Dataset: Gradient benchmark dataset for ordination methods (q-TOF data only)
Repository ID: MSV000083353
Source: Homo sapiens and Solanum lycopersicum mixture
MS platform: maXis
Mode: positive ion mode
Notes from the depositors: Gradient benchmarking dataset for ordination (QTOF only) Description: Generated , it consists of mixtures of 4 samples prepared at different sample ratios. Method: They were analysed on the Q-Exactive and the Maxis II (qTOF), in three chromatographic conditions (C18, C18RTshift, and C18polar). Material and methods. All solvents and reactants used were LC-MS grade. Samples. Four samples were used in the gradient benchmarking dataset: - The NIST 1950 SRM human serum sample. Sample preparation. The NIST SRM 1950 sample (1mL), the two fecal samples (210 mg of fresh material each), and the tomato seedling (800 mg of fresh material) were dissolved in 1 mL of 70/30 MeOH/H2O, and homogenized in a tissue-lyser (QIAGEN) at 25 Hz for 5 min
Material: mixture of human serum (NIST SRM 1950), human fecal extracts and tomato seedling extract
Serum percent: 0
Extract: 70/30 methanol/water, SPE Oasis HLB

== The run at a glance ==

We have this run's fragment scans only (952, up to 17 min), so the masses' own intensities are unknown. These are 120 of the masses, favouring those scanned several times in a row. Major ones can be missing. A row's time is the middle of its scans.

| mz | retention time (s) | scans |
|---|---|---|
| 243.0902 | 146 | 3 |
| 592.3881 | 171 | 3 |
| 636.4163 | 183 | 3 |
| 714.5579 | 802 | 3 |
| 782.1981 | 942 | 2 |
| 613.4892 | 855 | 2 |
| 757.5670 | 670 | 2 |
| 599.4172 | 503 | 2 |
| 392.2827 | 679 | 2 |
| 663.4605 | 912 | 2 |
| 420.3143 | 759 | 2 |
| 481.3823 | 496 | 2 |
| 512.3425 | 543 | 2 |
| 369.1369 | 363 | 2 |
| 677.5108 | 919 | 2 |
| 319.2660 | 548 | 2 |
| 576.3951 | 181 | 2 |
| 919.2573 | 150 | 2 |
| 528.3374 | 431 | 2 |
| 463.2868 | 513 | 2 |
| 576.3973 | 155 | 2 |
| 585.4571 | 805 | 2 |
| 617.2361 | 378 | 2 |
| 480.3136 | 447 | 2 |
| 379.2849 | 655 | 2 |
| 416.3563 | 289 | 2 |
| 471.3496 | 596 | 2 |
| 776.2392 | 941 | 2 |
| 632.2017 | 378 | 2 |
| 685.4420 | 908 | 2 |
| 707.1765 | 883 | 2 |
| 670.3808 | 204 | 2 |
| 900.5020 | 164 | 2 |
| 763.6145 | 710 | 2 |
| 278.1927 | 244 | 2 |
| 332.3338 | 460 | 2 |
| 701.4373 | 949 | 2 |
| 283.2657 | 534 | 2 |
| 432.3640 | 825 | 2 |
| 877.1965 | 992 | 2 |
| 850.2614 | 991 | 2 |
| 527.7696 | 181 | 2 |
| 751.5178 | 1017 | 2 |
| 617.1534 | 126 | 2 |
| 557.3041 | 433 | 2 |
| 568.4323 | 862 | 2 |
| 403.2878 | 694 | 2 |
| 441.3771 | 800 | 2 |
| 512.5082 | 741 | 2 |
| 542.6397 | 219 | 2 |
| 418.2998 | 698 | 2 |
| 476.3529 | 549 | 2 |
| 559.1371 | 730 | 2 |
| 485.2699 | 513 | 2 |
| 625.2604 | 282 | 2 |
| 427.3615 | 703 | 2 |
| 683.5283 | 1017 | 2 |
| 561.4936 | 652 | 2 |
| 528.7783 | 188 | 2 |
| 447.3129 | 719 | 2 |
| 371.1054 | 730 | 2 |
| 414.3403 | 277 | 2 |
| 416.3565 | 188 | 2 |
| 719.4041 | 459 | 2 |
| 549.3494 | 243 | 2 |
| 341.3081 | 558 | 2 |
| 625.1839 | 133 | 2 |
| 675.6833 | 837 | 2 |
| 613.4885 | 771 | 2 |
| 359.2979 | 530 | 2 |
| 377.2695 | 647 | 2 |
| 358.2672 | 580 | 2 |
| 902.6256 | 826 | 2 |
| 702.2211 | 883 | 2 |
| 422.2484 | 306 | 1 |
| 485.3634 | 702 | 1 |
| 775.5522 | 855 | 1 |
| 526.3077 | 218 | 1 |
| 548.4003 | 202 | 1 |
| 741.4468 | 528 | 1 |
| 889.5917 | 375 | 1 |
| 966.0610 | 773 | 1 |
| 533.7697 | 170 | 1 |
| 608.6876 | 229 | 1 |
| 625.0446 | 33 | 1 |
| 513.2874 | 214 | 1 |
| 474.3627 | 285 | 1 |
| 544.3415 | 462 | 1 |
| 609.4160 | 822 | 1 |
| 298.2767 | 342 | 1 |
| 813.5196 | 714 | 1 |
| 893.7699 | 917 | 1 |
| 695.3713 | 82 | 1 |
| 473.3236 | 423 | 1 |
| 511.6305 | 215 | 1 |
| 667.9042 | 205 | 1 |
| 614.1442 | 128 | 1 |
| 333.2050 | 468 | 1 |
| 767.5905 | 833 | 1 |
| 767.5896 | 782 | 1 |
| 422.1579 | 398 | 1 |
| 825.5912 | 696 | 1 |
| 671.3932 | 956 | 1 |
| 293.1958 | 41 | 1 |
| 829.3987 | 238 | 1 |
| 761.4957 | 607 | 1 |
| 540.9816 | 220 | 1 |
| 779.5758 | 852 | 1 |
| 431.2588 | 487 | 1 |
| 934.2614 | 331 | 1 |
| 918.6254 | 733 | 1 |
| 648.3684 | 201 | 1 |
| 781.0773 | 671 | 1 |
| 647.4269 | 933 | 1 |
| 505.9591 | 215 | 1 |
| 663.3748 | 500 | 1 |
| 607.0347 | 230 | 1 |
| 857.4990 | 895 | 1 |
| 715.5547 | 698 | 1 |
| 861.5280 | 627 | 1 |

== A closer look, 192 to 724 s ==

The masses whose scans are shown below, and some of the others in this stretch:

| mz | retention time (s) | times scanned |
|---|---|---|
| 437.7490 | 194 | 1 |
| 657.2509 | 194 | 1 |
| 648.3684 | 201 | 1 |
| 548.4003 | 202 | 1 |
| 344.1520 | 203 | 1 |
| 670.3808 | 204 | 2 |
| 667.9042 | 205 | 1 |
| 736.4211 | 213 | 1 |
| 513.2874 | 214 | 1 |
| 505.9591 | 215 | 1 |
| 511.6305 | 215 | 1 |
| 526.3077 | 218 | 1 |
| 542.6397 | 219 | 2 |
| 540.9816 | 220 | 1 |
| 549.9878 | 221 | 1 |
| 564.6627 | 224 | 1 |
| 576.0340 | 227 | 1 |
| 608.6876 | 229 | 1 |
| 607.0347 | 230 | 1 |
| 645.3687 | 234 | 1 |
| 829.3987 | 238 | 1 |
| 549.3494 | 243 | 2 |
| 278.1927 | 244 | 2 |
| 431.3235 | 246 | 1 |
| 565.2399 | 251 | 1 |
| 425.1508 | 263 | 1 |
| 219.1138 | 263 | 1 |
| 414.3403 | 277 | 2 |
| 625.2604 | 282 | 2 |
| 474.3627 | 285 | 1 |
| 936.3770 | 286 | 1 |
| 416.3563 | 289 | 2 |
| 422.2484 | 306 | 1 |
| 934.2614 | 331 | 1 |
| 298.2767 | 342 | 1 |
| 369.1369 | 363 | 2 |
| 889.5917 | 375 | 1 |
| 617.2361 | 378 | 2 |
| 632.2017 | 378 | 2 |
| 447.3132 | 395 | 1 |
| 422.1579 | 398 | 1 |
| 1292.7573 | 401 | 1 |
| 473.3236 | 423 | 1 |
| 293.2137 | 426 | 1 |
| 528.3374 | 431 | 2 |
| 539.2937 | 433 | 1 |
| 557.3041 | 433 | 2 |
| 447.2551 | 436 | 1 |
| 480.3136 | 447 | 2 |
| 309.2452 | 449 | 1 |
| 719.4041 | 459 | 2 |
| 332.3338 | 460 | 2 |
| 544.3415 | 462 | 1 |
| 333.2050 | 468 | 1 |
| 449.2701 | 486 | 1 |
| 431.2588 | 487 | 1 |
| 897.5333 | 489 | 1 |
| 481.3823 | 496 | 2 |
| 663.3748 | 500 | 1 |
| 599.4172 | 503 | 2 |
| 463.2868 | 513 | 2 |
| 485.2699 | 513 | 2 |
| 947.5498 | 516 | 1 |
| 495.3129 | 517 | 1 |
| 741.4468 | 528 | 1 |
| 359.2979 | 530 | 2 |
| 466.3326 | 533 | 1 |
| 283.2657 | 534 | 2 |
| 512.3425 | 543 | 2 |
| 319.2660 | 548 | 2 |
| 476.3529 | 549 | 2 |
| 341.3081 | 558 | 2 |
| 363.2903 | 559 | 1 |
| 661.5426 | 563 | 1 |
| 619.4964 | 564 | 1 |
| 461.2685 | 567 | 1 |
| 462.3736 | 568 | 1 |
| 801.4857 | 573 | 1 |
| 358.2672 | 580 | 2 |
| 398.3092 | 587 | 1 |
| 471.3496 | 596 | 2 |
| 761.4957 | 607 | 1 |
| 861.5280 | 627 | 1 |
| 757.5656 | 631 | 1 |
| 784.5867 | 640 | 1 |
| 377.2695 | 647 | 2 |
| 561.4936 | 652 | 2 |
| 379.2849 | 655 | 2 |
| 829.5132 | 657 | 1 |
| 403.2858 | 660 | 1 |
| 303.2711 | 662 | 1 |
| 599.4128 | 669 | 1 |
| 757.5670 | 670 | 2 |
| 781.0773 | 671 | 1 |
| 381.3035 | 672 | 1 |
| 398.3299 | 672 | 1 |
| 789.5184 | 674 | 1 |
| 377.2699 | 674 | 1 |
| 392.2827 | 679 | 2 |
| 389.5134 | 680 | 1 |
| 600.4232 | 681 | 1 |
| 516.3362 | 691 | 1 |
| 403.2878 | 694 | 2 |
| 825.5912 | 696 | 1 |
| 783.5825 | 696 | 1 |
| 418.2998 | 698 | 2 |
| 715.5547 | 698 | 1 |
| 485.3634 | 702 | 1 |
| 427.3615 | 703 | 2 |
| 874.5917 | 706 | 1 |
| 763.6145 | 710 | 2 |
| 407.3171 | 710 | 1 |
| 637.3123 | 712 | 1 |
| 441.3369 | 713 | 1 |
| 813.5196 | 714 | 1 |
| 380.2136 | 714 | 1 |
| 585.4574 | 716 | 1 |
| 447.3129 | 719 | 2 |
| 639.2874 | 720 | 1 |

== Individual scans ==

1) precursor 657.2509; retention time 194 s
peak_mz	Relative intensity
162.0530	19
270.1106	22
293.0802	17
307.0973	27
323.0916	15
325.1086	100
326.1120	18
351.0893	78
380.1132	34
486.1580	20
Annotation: Ion C36H37N2O10+, likely [M+H]+ of C36H36N2O10; structure open. Estimated probability 0.97.
Ranked candidates for C36H36N2O10 [M+H]+: COc1cc(C2Oc3c(OC)cc(C=CC(=O)NCC(O)c4ccc(O)cc4)cc3C2C(=O)NCC(O)c2ccc(O)cc2)ccc1O (in silico) (20%); something else (80%)
Peaks: m/z 270.1106 C13H18O6+•; m/z 293.0802 C18H13O4+; m/z 307.0973 C19H15O4+; m/z 323.0916 C19H15O5+; m/z 351.0893 C23H13NO3+•; m/z 380.1132 C21H18NO6+

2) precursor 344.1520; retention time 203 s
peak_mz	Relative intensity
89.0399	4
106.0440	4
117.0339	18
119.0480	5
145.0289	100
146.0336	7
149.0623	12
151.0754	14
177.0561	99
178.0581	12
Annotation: Level 2: n-feruloyl-3-methoxytyramine | C19H21NO5 | [M+H]+ | COc1cc(C=CC(O)=NCCc2ccc(O)c(OC)c2)ccc1O. Class: Phenylpropanoids and polyketides > Cinnamic acids and derivatives.
Peaks: m/z 117.0339 C8H5O+; m/z 145.0289 C9H5O2+; m/z 151.0754 C9H11O2+

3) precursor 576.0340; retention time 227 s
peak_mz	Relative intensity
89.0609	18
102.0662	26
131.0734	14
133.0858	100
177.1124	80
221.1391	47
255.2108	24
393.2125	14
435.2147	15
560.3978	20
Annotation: Low-mass fragments fit 133.0858 C6H13O3+, 102.0662 C3H8N3O+.

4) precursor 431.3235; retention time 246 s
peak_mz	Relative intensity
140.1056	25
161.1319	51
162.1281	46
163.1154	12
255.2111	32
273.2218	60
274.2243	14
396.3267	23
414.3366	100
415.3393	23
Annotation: Low-mass fragments fit 162.1281 C11H16N+.

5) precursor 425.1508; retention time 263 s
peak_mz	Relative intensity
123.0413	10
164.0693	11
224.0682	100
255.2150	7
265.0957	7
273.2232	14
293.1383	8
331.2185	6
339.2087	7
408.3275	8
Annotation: CNC(=O)Oc1cccc2ccccc12; C12H11NO2, [2M+Na]+. No standard was run. Estimated probability 0.93. Likely class: Naphthalenes. This ion alone may not settle the call.
Peaks: m/z 123.0413 C5H8NaO2+; m/z 224.0682 C12H11NNaO2+

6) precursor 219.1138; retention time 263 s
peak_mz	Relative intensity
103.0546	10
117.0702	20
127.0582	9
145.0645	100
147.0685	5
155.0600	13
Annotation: Comes out with scan 5, and the two masses fit one molecule, C12H11NO2, as [2M+Na]+ there and [M+NH4]+ here. From this scan alone: Low-mass fragments fit 145.0645 C10H9O+, 117.0702 C9H9+, 103.0546 C8H7+.

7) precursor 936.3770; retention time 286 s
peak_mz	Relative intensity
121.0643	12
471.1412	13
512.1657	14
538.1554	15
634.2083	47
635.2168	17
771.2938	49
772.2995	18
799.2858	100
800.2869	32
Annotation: Tentatively COc1cc(C=C(Oc2cc3c(cc2OC)C=C(C(=O)NCCc2ccc(O)cc2)C(C(=O)NCCc2ccc(O)cc2)C3c2ccc(O)c(OC)c2)C(=O)NCCc2ccc(O)cc2)ccc1O or a related isomer (C54H53N3O12, [M+H]+). Estimated probability 0.52.
Ranked candidates for C54H53N3O12 [M+H]+: COc1cc(C=C(Oc2cc3c(cc2OC)C=C(C(=O)NCCc2ccc(O)cc2)C(C(=O)NCCc2ccc(O)cc2)C3c2ccc(O)c(OC)c2)C(=O)NCCc2ccc(O)cc2)ccc1O (25%); COc1cc(C2Oc3c(OC)cc(C=C(Oc4ccc(C=CC(=O)NCCc5ccc(O)cc5)cc4OC)C(=O)NCCc4ccc(O)cc4)cc3C2C(=O)NCCc2ccc(O)cc2)ccc1O (8%); something else (67%)
Peaks: m/z 121.0643 C8H9O+; m/z 471.1412 C23H23N2O9+; m/z 538.1554 C37H20N3O2+; m/z 634.2083 C37H32NO9+; m/z 635.2168 C40H31N2O6+; m/z 799.2858 C46H43N2O11+

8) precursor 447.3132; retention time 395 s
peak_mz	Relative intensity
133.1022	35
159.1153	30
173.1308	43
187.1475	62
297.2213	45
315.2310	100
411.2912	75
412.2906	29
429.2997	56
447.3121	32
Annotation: Ion C27H43O5+, likely [M+H]+ of C27H42O5; structure open.

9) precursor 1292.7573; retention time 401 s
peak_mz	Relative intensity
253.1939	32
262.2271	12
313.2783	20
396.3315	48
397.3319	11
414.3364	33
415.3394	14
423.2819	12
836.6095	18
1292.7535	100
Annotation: No annotation.

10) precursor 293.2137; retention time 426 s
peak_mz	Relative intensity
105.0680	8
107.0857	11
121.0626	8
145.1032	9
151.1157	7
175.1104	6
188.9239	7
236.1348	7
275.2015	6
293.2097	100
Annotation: Ion formula probably C18H29O3+.

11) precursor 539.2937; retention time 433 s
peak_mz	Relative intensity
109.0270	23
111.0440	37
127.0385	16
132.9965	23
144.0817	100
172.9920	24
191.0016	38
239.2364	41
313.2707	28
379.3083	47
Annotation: The ion is C25H47O10S+. This ion alone may not settle the call.

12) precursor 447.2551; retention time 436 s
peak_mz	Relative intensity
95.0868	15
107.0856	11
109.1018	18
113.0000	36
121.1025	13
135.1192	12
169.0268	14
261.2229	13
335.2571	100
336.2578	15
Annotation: Ion C22H40O7P+, likely [M+H]+ of C22H39O7P; structure open. Estimated probability 0.96. Likely class: Glycerophospholipids.
Ranked candidates for C22H39O7P [M+H]+: CCC=CCC=CCC=CCCCCCCCC(=O)OCC(O)COP(=O)(O)OC (in silico) (11%); CCC=CCC=CCC=CCCCCCCCC(=O)OC(CO)COP(=O)(O)OC (in silico) (4%); something else (85%)
Peaks: m/z 107.0856 C8H11+; m/z 109.1018 C8H13+; m/z 113.0000 CH6O4P+; m/z 169.0268 C4H10O5P+; m/z 335.2571 C21H35O3+

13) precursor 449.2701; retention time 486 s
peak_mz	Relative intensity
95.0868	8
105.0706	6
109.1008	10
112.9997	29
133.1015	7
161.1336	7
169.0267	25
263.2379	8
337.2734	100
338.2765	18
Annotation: Tentatively CCCCCC=CCC=CCCCCCCCC(=O)OCC(O)COP(=O)(O)OC or a related isomer (C22H41O7P, [M+H]+). Estimated probability 0.52. Likely class: Glycerophospholipids.
Ranked candidates for C22H41O7P [M+H]+: CCCCCC=CCC=CCCCCCCCC(=O)OCC(O)COP(=O)(O)OC (29%); CCCCCC=CCC=CCCCCCCCC(=O)OC(CO)COP(=O)(O)OC (in silico) (5%); something else (66%)
Peaks: m/z 105.0706 C8H9+; m/z 109.1008 C8H13+; m/z 112.9997 CH6O4P+; m/z 133.1015 C10H13+; m/z 169.0267 C4H10O5P+; m/z 263.2379 C18H31O+; m/z 337.2734 C21H37O3+

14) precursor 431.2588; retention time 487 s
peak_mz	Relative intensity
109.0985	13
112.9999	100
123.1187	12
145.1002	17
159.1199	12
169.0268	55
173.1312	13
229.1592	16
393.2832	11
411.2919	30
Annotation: Not annotated.

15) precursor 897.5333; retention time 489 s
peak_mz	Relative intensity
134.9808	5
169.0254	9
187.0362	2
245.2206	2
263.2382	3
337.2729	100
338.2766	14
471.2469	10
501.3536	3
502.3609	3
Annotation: Appears at about the same time as scan 13, and together they fit one molecule, C22H41O7P, as [M+H]+ there and [2M+H]+ here. The ion is then C44H83O14P2+.
Peaks: m/z 169.0254 C4H10O5P+; m/z 337.2729 C21H37O3+

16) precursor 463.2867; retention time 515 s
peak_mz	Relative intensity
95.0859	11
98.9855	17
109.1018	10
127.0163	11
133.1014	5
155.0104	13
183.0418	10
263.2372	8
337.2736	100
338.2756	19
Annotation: Tentatively CCCCCC=CCC=CCCCCCCCC(=O)OCC(O)COP(=O)(O)OCC or a related isomer (C23H43O7P, [M+H]+). Estimated probability 0.52. Likely class: Glycerophospholipids.
Ranked candidates for C23H43O7P [M+H]+: CCCCCC=CCC=CCCCCCCCC(=O)OCC(O)COP(=O)(O)OCC (27%); CCCCCC=CCC=CCCCCCCCC(=O)OC(CO)COP(=O)(O)OCC (in silico) (5%); something else (68%)
Peaks: m/z 95.0859 C7H11+; m/z 109.1018 C8H13+; m/z 127.0163 C2H8O4P+; m/z 133.1014 C10H13+; m/z 155.0104 C3H8O5P+; m/z 183.0418 C5H12O5P+; m/z 263.2372 C18H31O+; m/z 337.2736 C21H37O3+

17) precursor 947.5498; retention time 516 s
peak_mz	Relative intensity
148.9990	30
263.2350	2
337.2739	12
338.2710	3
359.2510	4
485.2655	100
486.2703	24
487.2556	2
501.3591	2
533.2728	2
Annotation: Comes out with scan 16, and the two masses fit one molecule, C23H43O7P, as [M+H]+ there and [2M+Na]+ here. So this ion is probably C46H86NaO14P2+.
Ranked candidates for C23H43O7P [2M+Na]+: CCCCCC=CCC=CCCCCCCCC(=O)OCC(O)COP(=O)(OC)OC (in silico) (13%); CCCCCC=CCC=CCCCCCCCC(=O)OCC(O)COP(=O)(O)OCC (11%); something else (76%)
Peaks: m/z 337.2739 C21H37O3+

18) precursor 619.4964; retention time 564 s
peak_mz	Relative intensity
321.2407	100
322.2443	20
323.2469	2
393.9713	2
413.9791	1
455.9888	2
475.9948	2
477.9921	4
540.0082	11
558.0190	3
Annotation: The ion is C36H68NaO6+. Estimated probability 0.90.
Peaks: m/z 321.2407 C18H34NaO3+

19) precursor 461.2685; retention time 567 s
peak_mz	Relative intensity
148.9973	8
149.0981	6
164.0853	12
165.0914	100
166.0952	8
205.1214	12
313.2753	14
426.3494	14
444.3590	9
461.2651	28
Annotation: Tentatively CCCCCCCCCCCCCCCC(=O)OCC(O)COP(=O)(O)OCC or a related isomer (C21H43O7P, [M+Na]+). Estimated probability 0.63. Likely class: Glycerophospholipids. A better scan would help confirm this.
Peaks: m/z 148.9973 C2H7NaO4P+; m/z 165.0914 C10H13O2+; m/z 205.1214 C13H17O2+; m/z 461.2651 C21H43NaO7P+ (precursor)

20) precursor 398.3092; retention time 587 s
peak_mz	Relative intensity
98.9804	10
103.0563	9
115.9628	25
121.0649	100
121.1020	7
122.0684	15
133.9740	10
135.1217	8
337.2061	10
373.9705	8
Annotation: The ion is C26H40NO2+. Estimated probability 0.95.
Peaks: m/z 121.0649 C8H9O+; m/z 121.1020 C9H13+

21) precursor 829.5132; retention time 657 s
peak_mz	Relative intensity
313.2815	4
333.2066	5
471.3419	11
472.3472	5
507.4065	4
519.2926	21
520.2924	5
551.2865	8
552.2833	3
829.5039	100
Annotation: Unassigned.

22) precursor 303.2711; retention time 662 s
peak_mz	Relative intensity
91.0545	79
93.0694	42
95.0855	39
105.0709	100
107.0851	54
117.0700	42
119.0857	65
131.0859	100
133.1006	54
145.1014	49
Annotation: The ion is C21H35O+. Estimated probability 0.99.
Peaks: m/z 91.0545 C7H7+; m/z 93.0694 C7H9+; m/z 95.0855 C7H11+; m/z 107.0851 C8H11+; m/z 117.0700 C9H9+; m/z 119.0857 C9H11+; m/z 131.0859 C10H11+; m/z 133.1006 C10H13+; m/z 145.1014 C11H13+

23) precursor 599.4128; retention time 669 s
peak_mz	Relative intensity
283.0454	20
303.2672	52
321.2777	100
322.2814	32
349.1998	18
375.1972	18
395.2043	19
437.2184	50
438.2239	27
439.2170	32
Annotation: No annotation.

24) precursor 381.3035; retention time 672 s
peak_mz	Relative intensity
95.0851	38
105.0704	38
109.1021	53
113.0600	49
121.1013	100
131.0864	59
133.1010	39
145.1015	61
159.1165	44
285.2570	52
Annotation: Ion C23H41O4+, likely [M+H]+ of C23H40O4; structure open. Estimated probability 0.70.
Peaks: m/z 95.0851 C7H11+; m/z 105.0704 C8H9+; m/z 109.1021 C8H13+; m/z 113.0600 C6H9O2+; m/z 121.1013 C9H13+; m/z 131.0864 C10H11+; m/z 133.1010 C10H13+; m/z 145.1015 C11H13+; m/z 159.1165 C12H15+; m/z 285.2570 C21H33+

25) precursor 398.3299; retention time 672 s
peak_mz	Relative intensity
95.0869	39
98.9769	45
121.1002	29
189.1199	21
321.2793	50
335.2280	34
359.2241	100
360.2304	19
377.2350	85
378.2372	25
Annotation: Comes out with scan 24, and together they fit one molecule, C23H40O4, as [M+H]+ there and [M+NH4]+ here. The ion is then C23H44NO4+.

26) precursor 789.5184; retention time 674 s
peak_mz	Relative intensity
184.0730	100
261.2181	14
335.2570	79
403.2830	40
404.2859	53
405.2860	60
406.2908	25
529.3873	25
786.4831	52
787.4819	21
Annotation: No confident match or formula.

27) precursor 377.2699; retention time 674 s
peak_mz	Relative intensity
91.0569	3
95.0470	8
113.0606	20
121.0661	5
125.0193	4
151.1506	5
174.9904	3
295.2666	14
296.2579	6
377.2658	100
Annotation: The ion is C21H38NaO4+. A better scan would help confirm this.

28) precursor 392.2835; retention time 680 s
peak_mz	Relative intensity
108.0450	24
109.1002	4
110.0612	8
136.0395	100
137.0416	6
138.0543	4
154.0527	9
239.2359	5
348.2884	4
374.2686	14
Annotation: [M+H]+ of C23H37NO4; probably 5-(hexadecanoylamino)-2-hydroxybenzoic acid, CCCCCCCCCCCCCCCC(=O)Nc1ccc(O)c(C(=O)O)c1 or a near isomer. Estimated probability 0.75. Likely class: Benzene and substituted derivatives.
Peaks: m/z 108.0450 C6H6NO+; m/z 136.0395 C7H6NO2+; m/z 138.0543 C7H8NO2+; m/z 239.2359 C16H31O+; m/z 374.2686 C23H36NO3+

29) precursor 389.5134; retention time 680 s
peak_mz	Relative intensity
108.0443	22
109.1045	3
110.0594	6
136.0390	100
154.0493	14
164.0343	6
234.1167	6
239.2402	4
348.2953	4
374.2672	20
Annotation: Low-mass fragments fit 136.0390 C7H6NO2+, 108.0443 C6H6NO+.

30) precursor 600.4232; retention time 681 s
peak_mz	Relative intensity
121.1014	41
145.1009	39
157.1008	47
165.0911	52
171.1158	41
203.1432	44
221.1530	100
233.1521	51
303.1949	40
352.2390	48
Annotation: Low-mass fragments fit 165.0911 C10H13O2+, 157.1008 C12H13+, 145.1009 C11H13+, 121.1014 C9H13+.

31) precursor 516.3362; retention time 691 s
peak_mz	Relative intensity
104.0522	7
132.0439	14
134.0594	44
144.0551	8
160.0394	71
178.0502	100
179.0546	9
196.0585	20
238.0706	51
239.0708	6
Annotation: Low-mass fragments fit 144.0551 C8H6N3+, 132.0439 C8H6NO+.

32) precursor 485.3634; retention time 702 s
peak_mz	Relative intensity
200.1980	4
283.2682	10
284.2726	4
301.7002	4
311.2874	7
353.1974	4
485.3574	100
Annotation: The ion is C29H50NaO4+. This ion alone may not settle the call.

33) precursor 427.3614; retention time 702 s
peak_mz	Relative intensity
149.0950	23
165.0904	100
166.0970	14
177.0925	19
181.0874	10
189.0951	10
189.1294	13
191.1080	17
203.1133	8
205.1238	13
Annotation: Ion C29H47O2+, likely [M+H]+ of C29H46O2; structure open.

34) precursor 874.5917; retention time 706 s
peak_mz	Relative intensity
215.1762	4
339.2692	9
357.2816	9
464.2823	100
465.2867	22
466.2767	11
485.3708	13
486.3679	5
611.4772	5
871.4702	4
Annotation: Ion C50H84NO9S+, likely [M+H]+ of C50H83NO9S; structure open. Estimated probability 0.87. Likely class: Steroids and steroid derivatives.
Ranked candidates for C50H83NO9S [M+H]+: CC(CCC(=O)OC1CCC2(C)C(CCC3C2CC(O)C2(C)C(C(C)CCC(=O)NCCS(=O)(=O)O)CCC32)C1)C1CCC2C3C(O)CC4CC(O)CCC4(C)C3CCC12C (21%); CC(CCC(=O)OC1CCC2(C)C(C1)CC(O)C1C2CCC2(C)C(C(C)CCC(=O)NCCS(=O)(=O)O)CCC12)C1CCC2C3C(O)CC4CC(O)CCC4(C)C3CCC12C (15%); CC(CCC(=O)OC1CCC2(C)C(CCC3C2CC(O)C2(C)C(C(C)CCC(=O)NCCS(=O)(=O)O)CCC32)C1)C1CCC2C3CCC4CC(O)CCC4(C)C3CC(O)C12C (in silico) (4%); CC(CCC(=O)OC1CC2CC(O)CCC2(C)C2CCC3(C)C(C(C)CCC(=O)NCCS(=O)(=O)O)CCC3C12)C1CCC2C3C(O)CC4CC(O)CCC4(C)C3CCC12C (3%); something else (57%)
Peaks: m/z 339.2692 C24H35O+; m/z 357.2816 C21H41O2S+; m/z 464.2823 C26H42NO4S+; m/z 466.2767 C29H40NO2S+

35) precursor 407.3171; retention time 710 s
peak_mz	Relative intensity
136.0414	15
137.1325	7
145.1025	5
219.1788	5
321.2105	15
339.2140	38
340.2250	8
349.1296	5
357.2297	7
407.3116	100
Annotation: The ion is C23H44NaO4+. This ion alone may not settle the call.

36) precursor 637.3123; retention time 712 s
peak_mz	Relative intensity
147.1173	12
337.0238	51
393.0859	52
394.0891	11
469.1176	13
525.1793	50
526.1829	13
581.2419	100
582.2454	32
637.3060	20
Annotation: Ion formula probably C33H51O8P2+. Estimated probability 0.58.
Ranked candidates for C33H50O8P2 [M+H]+: CC(C)(C)c1ccc(OP2(=O)OCC3(CO2)COP(=O)(Oc2ccc(C(C)(C)C)cc2C(C)(C)C)OC3)c(C(C)(C)C)c1 (47%); something else (53%)
Peaks: m/z 147.1173 C11H15+; m/z 337.0238 C11H15O8P2+; m/z 393.0859 C15H23O8P2+; m/z 469.1176 C21H27O8P2+; m/z 525.1793 C25H35O8P2+; m/z 581.2419 C29H43O8P2+; m/z 637.3060 C33H51O8P2+ (precursor)

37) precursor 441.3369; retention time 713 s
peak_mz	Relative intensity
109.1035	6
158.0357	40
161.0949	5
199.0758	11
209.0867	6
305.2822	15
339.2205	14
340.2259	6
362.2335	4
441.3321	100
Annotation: Ion formula probably C27H46NaO3+. A better scan would help confirm this.

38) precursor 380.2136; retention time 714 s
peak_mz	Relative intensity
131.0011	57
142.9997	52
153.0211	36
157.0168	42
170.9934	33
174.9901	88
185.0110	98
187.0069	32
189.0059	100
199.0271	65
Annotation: Reads as metal adduct ion. Estimated probability 0.60.

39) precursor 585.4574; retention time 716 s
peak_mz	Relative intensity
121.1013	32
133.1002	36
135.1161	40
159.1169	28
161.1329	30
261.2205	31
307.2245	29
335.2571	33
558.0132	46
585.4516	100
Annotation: The ion is C37H61O5+. Estimated probability 1.00. Likely class: Glycerolipids.
Peaks: m/z 121.1013 C9H13+; m/z 133.1002 C10H13+; m/z 135.1161 C10H15+; m/z 159.1169 C12H15+; m/z 161.1329 C12H17+; m/z 261.2205 C18H29O+; m/z 335.2571 C21H35O3+; m/z 585.4516 C37H61O5+ (precursor)

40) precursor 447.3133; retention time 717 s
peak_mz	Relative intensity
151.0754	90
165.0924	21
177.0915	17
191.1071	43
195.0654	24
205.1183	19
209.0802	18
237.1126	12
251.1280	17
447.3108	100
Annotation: Low-mass fragments fit 151.0754 C9H11O2+. Candidate ion formulas, none certain: C27H43O5+, score 0.24.

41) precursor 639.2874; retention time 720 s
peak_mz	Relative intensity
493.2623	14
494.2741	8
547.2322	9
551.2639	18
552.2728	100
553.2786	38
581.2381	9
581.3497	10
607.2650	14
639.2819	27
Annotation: Ion formula probably C36H39N4O7+. Estimated probability 0.80. Likely class: Tetrapyrroles and derivatives.
Peaks: m/z 493.2623 C33H35NO3+•; m/z 547.2322 C33H31N4O4+; m/z 551.2639 C33H35N4O4+; m/z 581.2381 C33H33N4O6+; m/z 639.2819 C36H39N4O7+ (precursor)

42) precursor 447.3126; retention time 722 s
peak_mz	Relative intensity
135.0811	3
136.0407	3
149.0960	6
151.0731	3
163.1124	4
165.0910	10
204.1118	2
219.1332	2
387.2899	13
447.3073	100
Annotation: Ion formula probably C25H44NaO5+. This ion alone may not settle the call. Estimated probability 0.71.
Peaks: m/z 135.0811 C9H11O+; m/z 149.0960 C10H13O+; m/z 151.0731 C7H12NaO2+; m/z 163.1124 C11H15O+; m/z 165.0910 C10H13O2+; m/z 387.2899 C25H39O3+; m/z 447.3073 C25H44NaO5+ (precursor)

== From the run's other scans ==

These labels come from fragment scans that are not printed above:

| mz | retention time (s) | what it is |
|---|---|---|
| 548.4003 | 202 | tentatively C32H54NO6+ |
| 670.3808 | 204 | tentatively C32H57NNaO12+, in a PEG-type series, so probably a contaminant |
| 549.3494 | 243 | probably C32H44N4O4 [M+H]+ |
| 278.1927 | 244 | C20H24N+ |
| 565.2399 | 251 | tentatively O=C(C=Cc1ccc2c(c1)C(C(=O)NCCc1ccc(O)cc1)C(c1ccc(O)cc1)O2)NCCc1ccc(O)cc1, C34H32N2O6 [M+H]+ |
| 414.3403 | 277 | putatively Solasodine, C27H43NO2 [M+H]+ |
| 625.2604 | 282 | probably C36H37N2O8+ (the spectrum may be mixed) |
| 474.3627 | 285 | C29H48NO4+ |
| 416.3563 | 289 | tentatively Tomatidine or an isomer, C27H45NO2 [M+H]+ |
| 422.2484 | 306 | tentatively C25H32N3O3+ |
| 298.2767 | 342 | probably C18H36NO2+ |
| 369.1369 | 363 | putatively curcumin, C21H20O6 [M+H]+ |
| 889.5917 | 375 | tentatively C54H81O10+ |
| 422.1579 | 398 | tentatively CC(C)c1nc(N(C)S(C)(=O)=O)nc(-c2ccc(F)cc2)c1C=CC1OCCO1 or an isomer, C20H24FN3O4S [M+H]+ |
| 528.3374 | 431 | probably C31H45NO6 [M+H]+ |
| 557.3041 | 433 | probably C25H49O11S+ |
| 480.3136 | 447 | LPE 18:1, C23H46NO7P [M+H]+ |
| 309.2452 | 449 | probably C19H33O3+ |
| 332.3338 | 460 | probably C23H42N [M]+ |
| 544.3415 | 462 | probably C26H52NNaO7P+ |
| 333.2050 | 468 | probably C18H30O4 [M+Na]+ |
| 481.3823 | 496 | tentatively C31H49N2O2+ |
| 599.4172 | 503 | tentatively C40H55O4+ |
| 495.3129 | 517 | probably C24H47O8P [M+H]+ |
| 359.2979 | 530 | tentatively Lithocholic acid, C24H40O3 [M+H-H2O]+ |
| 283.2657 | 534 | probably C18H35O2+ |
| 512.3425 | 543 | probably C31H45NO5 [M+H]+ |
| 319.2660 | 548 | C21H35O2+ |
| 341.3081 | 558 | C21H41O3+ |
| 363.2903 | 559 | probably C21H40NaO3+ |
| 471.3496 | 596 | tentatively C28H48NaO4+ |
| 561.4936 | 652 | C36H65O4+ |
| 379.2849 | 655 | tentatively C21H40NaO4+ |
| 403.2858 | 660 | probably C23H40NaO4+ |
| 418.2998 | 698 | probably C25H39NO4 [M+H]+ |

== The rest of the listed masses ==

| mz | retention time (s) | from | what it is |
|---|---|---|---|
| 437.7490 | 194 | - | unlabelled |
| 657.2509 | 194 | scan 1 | probably C36H36N2O10 [M+H]+ |
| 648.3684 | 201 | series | probably a PEG-type polymer or detergent, in a series with steps of C2H4O |
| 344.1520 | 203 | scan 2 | putatively n-feruloyl-3-methoxytyramine, C19H21NO5 [M+H]+ |
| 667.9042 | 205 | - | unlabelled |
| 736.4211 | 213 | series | probably a PEG-type polymer or detergent, in a series with steps of C2H4O |
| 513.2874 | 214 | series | probably a PEG-type polymer or detergent, in a series with steps of C2H4O |
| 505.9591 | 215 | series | probably a PEG-type polymer or detergent, in a series with steps of C2H4O |
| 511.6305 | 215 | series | probably a PEG-type polymer or detergent, in a series with steps of C2H4O |
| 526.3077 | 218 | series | probably a PEG-type polymer or detergent, in a series with steps of C2H4O |
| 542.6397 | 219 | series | probably a PEG-type polymer or detergent, in a series with steps of C2H4O |
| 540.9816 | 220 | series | probably a PEG-type polymer or detergent, in a series with steps of C2H4O |
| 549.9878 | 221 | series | probably a PEG-type polymer or detergent, in a series with steps of C2H4O |
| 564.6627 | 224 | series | probably a PEG-type polymer or detergent, in a series with steps of C2H4O |
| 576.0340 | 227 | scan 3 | unlabelled |
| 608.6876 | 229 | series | probably a PEG-type polymer or detergent, in a series with steps of C2H4O |
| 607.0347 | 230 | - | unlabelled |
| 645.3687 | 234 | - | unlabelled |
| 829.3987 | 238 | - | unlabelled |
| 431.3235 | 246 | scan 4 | unlabelled |
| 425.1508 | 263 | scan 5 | likely CNC(=O)Oc1cccc2ccccc12, C12H11NO2 [2M+Na]+ |
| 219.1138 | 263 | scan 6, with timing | probably [M+NH4]+ of the molecule that gives 425.1508 (likely CNC(=O)Oc1cccc2ccccc12) |
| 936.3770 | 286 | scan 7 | tentatively COc1cc(C=C(Oc2cc3c(cc2OC)C=C(C(=O)NCCc2ccc(O)cc2)C(C(=O)NCCc2ccc(O)cc2)C3c2ccc(O)c(OC)c2)C(=O)NCCc2ccc(O)cc2)ccc1O or an isomer, C54H53N3O12 [M+H]+ |
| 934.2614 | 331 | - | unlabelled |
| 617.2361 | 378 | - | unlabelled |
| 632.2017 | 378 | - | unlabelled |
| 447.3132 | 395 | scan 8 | probably C27H42O5 [M+H]+ |
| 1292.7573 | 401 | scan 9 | unlabelled |
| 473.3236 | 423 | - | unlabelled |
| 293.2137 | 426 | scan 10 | tentatively C18H29O3+ |
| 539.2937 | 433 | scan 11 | probably C25H47O10S+ |
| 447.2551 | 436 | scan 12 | probably C22H39O7P [M+H]+ |
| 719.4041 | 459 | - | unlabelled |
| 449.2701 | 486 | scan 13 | tentatively CCCCCC=CCC=CCCCCCCCC(=O)OCC(O)COP(=O)(O)OC or an isomer, C22H41O7P [M+H]+ |
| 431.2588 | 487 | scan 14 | unlabelled |
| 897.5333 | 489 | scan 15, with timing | probably [2M+H]+ of the molecule that gives 449.2701 (tentatively CCCCCC=CCC=CCCCCCCCC(=O)OCC(O)COP(=O)(O)OC or an isomer) |
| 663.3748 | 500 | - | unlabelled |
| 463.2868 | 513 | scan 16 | tentatively CCCCCC=CCC=CCCCCCCCC(=O)OCC(O)COP(=O)(O)OCC or an isomer, C23H43O7P [M+H]+ |
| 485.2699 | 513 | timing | probably [M+Na]+ of the molecule that gives 463.2868 (tentatively CCCCCC=CCC=CCCCCCCCC(=O)OCC(O)COP(=O)(O)OCC or an isomer) |
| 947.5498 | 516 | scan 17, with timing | probably [2M+Na]+ of the molecule that gives 463.2868 (tentatively CCCCCC=CCC=CCCCCCCCC(=O)OCC(O)COP(=O)(O)OCC or an isomer) |
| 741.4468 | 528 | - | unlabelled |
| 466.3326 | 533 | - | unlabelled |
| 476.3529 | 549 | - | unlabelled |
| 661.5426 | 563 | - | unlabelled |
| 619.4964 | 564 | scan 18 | C36H68NaO6+ |
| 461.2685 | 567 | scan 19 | tentatively CCCCCCCCCCCCCCCC(=O)OCC(O)COP(=O)(O)OCC or an isomer, C21H43O7P [M+Na]+ |
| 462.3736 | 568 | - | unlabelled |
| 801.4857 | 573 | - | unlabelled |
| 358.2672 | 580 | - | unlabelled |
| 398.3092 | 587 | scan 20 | C26H40NO2+ |
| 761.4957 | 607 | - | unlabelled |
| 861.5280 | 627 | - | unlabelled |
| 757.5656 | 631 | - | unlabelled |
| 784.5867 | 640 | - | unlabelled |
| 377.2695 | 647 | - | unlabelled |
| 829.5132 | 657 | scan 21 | unlabelled |
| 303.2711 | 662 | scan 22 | C21H35O+ |
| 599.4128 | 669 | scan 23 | unlabelled |
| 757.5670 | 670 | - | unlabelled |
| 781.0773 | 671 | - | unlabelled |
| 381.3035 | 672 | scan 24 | probably C23H40O4 [M+H]+ |
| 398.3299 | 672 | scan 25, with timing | probably [M+NH4]+ of the molecule that gives 381.3035 (C23H40O4) |
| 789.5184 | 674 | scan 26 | unlabelled |
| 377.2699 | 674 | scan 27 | probably C21H38NaO4+ |
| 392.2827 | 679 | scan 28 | likely 5-(hexadecanoylamino)-2-hydroxybenzoic acid or an isomer, C23H37NO4 [M+H]+ |
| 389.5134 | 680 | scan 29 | unlabelled |
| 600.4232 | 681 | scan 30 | unlabelled |
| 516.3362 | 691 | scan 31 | unlabelled |
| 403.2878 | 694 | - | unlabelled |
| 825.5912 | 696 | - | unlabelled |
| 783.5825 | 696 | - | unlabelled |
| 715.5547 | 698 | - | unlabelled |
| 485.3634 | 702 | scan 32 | probably C29H50NaO4+ |
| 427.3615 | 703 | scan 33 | probably C29H46O2 [M+H]+ |
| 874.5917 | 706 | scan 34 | probably C50H83NO9S [M+H]+ |
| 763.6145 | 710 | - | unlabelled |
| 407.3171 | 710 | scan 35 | probably C23H44NaO4+ |
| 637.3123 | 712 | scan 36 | tentatively C33H51O8P2+ |
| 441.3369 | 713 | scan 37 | tentatively C27H46NaO3+ |
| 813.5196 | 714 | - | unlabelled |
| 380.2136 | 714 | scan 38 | probably a metal adduct ion |
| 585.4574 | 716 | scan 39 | C37H61O5+ |
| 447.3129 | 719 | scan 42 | tentatively C25H44NaO5+ |
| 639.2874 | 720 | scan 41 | tentatively C36H39N4O7+ |

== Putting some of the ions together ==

- At 263 s, 2 masses probably come from one molecule, likely CNC(=O)Oc1cccc2ccccc12 (C12H11NO2): 425.1508 [2M+Na]+ and 219.1138 [M+NH4]+.
- At 486 s, 2 masses probably come from one molecule, tentatively CCCCCC=CCC=CCCCCCCCC(=O)OCC(O)COP(=O)(O)OC or an isomer (C22H41O7P): 449.2701 [M+H]+ and 897.5333 [2M+H]+.
- At 513 s, 3 masses probably come from one molecule, tentatively CCCCCC=CCC=CCCCCCCCC(=O)OCC(O)COP(=O)(O)OCC or an isomer (C23H43O7P): 463.2868 [M+H]+, 485.2699 [M+Na]+ and 947.5498 [2M+Na]+.
- At 672 s, 2 masses probably come from one molecule, C23H40O4: 381.3035 [M+H]+ and 398.3299 [M+NH4]+.